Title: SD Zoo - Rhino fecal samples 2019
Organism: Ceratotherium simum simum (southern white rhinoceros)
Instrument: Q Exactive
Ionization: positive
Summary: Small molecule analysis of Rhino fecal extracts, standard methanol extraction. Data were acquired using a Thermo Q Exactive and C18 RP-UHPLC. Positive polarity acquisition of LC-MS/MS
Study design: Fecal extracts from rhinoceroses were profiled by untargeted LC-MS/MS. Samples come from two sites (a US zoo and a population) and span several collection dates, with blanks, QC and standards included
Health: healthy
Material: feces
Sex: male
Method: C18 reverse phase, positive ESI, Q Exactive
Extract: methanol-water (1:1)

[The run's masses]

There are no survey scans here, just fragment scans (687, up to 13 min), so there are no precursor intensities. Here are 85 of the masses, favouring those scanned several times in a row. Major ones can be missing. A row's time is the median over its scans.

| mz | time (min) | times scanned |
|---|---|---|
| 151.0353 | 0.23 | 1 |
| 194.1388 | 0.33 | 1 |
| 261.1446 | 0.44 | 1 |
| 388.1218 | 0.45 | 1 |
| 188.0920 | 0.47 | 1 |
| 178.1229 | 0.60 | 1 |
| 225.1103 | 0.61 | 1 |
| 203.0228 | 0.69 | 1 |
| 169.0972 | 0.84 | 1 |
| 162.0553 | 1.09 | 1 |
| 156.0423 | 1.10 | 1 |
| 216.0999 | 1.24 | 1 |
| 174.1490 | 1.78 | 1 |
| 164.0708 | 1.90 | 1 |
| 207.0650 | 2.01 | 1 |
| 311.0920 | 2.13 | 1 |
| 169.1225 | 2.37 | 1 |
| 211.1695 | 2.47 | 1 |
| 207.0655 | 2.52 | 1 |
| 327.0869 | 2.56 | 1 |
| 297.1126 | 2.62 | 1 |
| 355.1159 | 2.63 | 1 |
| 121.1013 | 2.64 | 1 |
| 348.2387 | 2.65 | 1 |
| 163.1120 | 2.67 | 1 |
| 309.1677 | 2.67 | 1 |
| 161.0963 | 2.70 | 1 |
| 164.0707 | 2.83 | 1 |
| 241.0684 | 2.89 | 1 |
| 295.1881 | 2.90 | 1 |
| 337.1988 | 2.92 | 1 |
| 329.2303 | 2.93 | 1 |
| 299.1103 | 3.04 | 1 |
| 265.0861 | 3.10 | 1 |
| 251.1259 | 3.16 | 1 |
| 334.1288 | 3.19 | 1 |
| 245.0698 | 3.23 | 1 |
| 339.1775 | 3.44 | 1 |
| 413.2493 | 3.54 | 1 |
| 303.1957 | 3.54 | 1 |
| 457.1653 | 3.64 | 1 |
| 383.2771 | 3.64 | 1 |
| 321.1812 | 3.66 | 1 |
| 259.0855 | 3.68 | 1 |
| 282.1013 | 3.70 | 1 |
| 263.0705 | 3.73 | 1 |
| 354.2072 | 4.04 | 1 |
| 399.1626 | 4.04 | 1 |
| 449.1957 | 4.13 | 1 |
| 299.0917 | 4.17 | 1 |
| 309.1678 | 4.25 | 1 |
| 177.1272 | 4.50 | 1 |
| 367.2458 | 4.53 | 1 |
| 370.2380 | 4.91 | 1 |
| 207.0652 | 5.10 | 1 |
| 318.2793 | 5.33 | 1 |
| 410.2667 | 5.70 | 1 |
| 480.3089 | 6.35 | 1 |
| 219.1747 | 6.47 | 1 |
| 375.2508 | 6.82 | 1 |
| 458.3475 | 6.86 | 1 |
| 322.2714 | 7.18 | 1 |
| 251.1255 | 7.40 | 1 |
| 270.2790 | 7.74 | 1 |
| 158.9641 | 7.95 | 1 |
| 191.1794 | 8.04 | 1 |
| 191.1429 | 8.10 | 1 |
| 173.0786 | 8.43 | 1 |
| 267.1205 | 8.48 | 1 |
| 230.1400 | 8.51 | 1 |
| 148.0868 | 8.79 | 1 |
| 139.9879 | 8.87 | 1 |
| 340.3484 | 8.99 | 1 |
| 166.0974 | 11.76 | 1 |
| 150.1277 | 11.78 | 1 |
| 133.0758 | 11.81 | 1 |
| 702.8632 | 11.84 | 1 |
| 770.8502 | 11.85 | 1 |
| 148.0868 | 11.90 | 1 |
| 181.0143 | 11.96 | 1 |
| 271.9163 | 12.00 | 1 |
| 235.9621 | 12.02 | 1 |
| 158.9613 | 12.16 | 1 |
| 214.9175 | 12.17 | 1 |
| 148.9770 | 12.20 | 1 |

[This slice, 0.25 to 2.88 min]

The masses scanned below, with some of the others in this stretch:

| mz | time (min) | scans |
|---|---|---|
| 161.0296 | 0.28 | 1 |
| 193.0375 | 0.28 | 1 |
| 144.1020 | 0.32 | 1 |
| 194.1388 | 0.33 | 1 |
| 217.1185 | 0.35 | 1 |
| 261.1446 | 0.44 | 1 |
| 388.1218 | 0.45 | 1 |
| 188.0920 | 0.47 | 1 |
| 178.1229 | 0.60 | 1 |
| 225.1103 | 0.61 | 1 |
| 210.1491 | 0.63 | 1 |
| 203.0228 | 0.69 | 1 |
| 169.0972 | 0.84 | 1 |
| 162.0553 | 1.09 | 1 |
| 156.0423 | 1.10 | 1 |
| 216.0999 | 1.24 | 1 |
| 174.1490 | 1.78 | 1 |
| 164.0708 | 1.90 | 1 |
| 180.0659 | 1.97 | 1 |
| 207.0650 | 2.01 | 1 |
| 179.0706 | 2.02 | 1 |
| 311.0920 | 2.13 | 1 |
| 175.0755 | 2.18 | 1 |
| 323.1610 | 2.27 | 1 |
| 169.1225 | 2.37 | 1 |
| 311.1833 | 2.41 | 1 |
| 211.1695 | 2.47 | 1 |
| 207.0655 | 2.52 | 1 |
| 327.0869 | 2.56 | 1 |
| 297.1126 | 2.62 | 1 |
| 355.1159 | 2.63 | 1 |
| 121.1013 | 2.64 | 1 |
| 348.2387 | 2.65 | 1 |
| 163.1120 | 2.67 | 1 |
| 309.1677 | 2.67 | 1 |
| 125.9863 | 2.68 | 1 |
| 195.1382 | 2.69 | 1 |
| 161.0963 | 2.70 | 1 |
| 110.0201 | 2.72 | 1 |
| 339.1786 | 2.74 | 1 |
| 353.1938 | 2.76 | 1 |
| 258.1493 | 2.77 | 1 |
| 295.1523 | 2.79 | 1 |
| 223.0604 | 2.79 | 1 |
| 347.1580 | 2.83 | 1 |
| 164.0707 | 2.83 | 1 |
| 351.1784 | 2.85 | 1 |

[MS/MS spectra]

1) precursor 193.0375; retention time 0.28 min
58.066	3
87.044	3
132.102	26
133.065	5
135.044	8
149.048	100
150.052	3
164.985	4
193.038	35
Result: Likely formula C7H10N2O2 ([M+K]+, ion C7H10KN2O2+). This ion alone may not settle the call. Estimated probability 0.92.
Assigned peaks: 149.048 = C6H10KN2+ loss of CO2; 193.038 = C7H10KN2O2+ precursor

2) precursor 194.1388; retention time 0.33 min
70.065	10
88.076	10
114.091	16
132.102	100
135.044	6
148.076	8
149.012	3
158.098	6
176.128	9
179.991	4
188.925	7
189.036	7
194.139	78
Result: Likely formula C8H19NO4 ([M+H]+, ion C8H20NO4+). Estimated probability 0.96. Class: Organonitrogen compounds.
Assigned peaks: 70.065 = C4H8N+; 88.076 = C4H10NO+; 114.091 = C6H12NO+; 132.102 = C6H14NO2+ loss of C2H6O2; 176.128 = C8H18NO3+ loss of H2O; 194.139 = C8H20NO4+ precursor
Ranked candidates for C8H19NO4 [M+H]+: 2-[2-(2-hydroxyethoxy)ethyl-(2-hydroxyethyl)amino]ethanol, OCCOCCN(CCO)CCO (35%); not listed (65%)

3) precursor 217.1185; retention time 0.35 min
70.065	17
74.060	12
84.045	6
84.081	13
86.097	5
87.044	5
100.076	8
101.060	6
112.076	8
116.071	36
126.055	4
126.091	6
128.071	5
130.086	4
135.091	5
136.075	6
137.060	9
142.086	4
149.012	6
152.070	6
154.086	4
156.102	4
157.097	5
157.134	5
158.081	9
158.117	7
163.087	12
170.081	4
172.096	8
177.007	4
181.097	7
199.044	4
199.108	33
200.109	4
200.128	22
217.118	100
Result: Likely formula C9H16N2O4 ([M+H]+, ion C9H17N2O4+). Estimated probability 0.94. Class: Carboxylic acids and derivatives.
Assigned peaks: 70.065 = C4H8N+; 74.060 = C3H8NO+; 84.045 = C4H6NO+; 84.081 = C5H10N+; 86.097 = C5H12N+; 87.044 = C4H7O2+; 100.076 = C5H10NO+; 101.060 = C5H9O2+; 112.076 = C6H10NO+; 116.071 = C5H10NO2+; 126.055 = C6H8NO2+ loss of C3H9NO2; 126.091 = C7H12NO+ loss of C2H5NO3; 128.071 = C6H10NO2+ loss of C3H7NO2; 130.086 = C6H12NO2+ loss of C3H5NO2; 135.091 = C8H11N2+; 136.075 = C8H10NO+; 137.060 = C8H9O2+; 142.086 = C7H12NO2+ loss of C2H5NO2; 152.070 = C8H10NO2+; 154.086 = C8H12NO2+ loss of CH5NO2; 156.102 = C8H14NO2+ loss of CH3NO2; 157.097 = C7H13N2O2+ loss of C2H4O2; 158.081 = C7H12NO3+ loss of C2H5NO; 158.117 = C8H16NO2+ loss of CHNO2; 163.087 = C9H11N2O+ loss of 3 H2O; 170.081 = C8H12NO3+ loss of CH5NO; 172.096 = C8H14NO3+ loss of CH3NO; 181.097 = C9H13N2O2+ loss of 2 H2O; 199.108 = C9H15N2O3+ loss of H2O; 217.118 = C9H17N2O4+ precursor

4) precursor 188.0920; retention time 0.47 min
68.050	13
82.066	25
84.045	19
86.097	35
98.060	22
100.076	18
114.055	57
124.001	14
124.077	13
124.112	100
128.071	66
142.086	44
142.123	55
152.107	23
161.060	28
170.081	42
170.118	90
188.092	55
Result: Likely formula C8H13NO4 ([M+H]+, ion C8H14NO4+). Estimated probability 0.91. Class: Carboxylic acids and derivatives.
Assigned peaks: 68.050 = C4H6N+; 82.066 = C5H8N+; 84.045 = C4H6NO+; 86.097 = C5H12N+; 98.060 = C5H8NO+ loss of C3H6O3; 100.076 = C5H10NO+ loss of C3H4O3; 114.055 = C5H8NO2+ loss of C3H6O2; 128.071 = C6H10NO2+ loss of C2H4O2; 142.086 = C7H12NO2+ loss of CH2O2; 170.081 = C8H12NO3+ loss of H2O; 188.092 = C8H14NO4+ precursor
Ranked candidates: 2-(Acetylamino)-2,6-Dideoxy-Alpha-Galactopyranose, CC(=O)NC1C(O)OC(C)C(O)C1O as [M+H-H2O]+ (4%); 2-(1,4-dioxa-7-azaspiro[4.4]nonan-6-yl)acetic acid, O=C(O)CC1NCCC12OCCO2 as [M+H]+ (3%); 6-acetamido-2-oxohexanoic acid, CC(=O)NCCCCC(=O)C(=O)O as [M+H]+ (3%); not listed (90%)

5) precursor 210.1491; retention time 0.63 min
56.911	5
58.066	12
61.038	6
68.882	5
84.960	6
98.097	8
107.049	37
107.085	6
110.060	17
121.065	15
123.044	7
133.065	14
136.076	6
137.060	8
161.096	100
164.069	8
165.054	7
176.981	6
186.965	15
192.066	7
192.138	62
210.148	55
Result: Likely formula C12H19NO2 ([M+H]+, ion C12H20NO2+). Estimated probability 0.94.
Assigned peaks: 58.066 = C3H8N+; 98.097 = C6H12N+; 107.049 = C7H7O+; 107.085 = C8H11+; 110.060 = C6H8NO+; 121.065 = C8H9O+ loss of C4H11NO; 123.044 = C7H7O2+ loss of C5H13N; 133.065 = C9H9O+; 136.076 = C8H10NO+ loss of C4H10O; 137.060 = C8H9O2+ loss of C4H11N; 161.096 = C11H13O+; 192.138 = C12H18NO+ loss of H2O; 210.148 = C12H20NO2+ precursor

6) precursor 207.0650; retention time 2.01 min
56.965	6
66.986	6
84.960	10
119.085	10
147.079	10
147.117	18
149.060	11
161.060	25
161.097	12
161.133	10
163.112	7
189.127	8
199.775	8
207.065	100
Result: Best ion formula, uncertain: C11H11O4+.

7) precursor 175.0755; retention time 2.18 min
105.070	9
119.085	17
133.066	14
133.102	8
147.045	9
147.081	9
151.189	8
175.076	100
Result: Composition C11H11O2+; not identified further. Estimated probability 1.00.
Assigned peaks: 105.070 = C8H9+ loss of C3H2O2; 119.085 = C9H11+ loss of C2O2; 133.066 = C9H9O+ loss of C2H2O; 147.045 = C9H7O2+ loss of C2H4; 147.081 = C10H11O+ loss of CO; 175.076 = C11H11O2+ precursor

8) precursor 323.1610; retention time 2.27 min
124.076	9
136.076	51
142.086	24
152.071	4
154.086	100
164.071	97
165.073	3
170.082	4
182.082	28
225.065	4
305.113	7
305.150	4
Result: Composition C16H23N2O5+; not identified further. Estimated probability 0.95.
Assigned peaks: 124.076 = C7H10NO+; 136.076 = C8H10NO+; 142.086 = C7H12NO2+; 152.071 = C8H10NO2+; 154.086 = C8H12NO2+; 164.071 = C9H10NO2+; 170.082 = C8H12NO3+; 182.082 = C9H12NO3+; 305.150 = C16H21N2O4+ loss of H2O

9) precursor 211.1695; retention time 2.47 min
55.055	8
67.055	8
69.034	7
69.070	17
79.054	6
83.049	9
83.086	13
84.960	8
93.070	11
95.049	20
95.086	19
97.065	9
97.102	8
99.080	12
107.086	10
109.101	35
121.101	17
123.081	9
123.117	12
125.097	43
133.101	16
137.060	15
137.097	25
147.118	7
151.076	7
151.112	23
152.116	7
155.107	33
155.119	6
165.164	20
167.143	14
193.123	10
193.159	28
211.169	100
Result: Composition C13H23O2+; not identified further. Estimated probability 1.00.
Assigned peaks: 55.055 = C4H7+; 67.055 = C5H7+; 69.034 = C4H5O+; 69.070 = C5H9+; 79.054 = C6H7+; 83.049 = C5H7O+; 83.086 = C6H11+; 93.070 = C7H9+; 95.049 = C6H7O+; 95.086 = C7H11+; 97.065 = C6H9O+; 97.102 = C7H13+; 99.080 = C6H11O+; 107.086 = C8H11+; 109.101 = C8H13+; 121.101 = C9H13+ loss of C4H10O2; 123.081 = C8H11O+ loss of C5H12O; 123.117 = C9H15+ loss of C4H8O2; 125.097 = C8H13O+ loss of C5H10O; 133.101 = C10H13+; 137.097 = C9H13O+ loss of C4H10O; 147.118 = C11H15+; 151.112 = C10H15O+ loss of C3H8O; 155.107 = C9H15O2+ loss of C4H8; 165.164 = C12H21+ loss of CH2O2; 167.143 = C11H19O+ loss of C2H4O; 193.159 = C13H21O+ loss of H2O; 211.169 = C13H23O2+ precursor

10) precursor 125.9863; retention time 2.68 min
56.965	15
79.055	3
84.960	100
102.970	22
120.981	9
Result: Probably not a sample metabolite as such: calcium adduct ion, CaC3H4NO2+. Estimated probability 0.65.

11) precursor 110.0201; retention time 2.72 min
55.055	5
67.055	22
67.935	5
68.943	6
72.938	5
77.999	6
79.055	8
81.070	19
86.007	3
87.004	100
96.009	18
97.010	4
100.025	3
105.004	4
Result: Reads as inorganic or metal-containing ion. This scan alone may not settle the call. Estimated probability 0.90.

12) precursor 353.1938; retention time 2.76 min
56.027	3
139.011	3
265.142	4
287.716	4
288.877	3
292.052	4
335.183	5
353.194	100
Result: Best ion formula, uncertain: C17H30NaO6+.

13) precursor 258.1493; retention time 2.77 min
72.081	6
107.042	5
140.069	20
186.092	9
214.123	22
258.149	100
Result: Best ion formula, uncertain: C16H20NO2+. This scan alone may not settle the call. Estimated probability 0.82.
Assigned peaks: 72.081 = C4H10N+; 186.092 = C12H12NO+ loss of C4H8O; 214.123 = C14H16NO+ loss of C2H4O; 258.149 = C16H20NO2+ precursor

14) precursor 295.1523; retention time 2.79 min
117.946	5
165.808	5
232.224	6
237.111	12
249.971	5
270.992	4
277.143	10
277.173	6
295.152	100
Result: Best ion formula, uncertain: C14H24NaO5+. This scan alone may not settle the call.

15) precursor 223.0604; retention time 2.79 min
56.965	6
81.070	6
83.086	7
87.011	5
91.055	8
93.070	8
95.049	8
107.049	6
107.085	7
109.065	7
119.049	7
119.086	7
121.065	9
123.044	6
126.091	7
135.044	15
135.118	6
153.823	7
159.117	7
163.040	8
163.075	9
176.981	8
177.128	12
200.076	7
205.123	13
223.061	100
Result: Composition C11H11O5+; not identified further. Estimated probability 0.91.
Assigned peaks: 91.055 = C7H7+; 93.070 = C7H9+; 95.049 = C6H7O+; 107.049 = C7H7O+; 107.085 = C8H11+; 109.065 = C7H9O+; 119.049 = C8H7O+; 121.065 = C8H9O+; 123.044 = C7H7O2+; 135.044 = C8H7O2+ loss of C3H4O3; 163.040 = C9H7O3+ loss of C2H4O2; 223.061 = C11H11O5+ precursor

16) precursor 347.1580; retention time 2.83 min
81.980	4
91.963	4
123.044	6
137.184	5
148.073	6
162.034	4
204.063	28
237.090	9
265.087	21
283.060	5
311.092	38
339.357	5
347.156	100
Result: Best ion formula, uncertain: C16H24N2NaO5+. This ion alone may not settle the call.

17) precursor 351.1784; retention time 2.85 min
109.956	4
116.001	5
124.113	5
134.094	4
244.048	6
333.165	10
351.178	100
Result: Best ion formula, uncertain: C17H28NaO6+. This scan alone may not settle the call.

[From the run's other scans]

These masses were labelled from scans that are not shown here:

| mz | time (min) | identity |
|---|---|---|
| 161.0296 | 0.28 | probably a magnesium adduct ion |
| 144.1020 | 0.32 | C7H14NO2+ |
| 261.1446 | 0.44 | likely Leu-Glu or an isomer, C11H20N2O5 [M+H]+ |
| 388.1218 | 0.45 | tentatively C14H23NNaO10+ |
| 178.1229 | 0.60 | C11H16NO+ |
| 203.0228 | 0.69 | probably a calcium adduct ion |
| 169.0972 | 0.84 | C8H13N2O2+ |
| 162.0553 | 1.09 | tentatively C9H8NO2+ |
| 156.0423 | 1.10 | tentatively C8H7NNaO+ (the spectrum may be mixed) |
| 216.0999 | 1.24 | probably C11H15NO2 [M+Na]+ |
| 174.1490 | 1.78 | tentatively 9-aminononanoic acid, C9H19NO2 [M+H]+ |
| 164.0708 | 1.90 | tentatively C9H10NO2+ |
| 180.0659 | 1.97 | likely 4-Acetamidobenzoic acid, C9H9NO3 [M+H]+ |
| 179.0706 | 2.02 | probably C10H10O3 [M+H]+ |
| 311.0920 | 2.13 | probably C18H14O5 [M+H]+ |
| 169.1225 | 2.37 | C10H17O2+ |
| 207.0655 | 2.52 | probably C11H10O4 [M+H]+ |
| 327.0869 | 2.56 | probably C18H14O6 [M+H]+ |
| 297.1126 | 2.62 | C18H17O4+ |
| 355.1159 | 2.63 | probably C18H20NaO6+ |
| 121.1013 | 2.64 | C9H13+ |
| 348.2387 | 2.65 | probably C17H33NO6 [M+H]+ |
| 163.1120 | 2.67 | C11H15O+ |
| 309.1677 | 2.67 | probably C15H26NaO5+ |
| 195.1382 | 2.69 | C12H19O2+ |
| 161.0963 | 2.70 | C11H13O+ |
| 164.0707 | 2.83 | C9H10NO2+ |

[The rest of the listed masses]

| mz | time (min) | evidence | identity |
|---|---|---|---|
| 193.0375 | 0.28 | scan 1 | probably C7H10N2O2 [M+K]+ |
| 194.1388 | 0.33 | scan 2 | probably C8H19NO4 [M+H]+ |
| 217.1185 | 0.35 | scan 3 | probably C9H16N2O4 [M+H]+ |
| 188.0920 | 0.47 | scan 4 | probably C8H13NO4 [M+H]+ |
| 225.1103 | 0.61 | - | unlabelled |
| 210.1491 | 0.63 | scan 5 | probably C12H19NO2 [M+H]+ |
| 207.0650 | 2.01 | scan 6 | tentatively C11H11O4+ |
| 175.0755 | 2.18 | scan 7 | C11H11O2+ |
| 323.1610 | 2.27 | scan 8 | C16H23N2O5+ |
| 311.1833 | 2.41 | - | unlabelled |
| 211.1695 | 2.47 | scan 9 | C13H23O2+ |
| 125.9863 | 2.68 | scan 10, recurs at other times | probably a calcium adduct ion (perhaps background, or a peak's tail) |
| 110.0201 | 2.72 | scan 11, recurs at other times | probably an inorganic or metal-containing ion (perhaps background, or a peak's tail) |
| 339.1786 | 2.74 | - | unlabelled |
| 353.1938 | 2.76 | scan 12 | tentatively C17H30NaO6+ |
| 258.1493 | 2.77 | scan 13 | tentatively C16H20NO2+ |
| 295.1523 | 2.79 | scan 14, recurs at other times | tentatively C14H24NaO5+ (perhaps background, or a peak's tail) |
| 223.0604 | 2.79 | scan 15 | C11H11O5+ |
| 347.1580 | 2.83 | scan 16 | tentatively C16H24N2NaO5+ |
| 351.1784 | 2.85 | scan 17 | tentatively C17H28NaO6+ |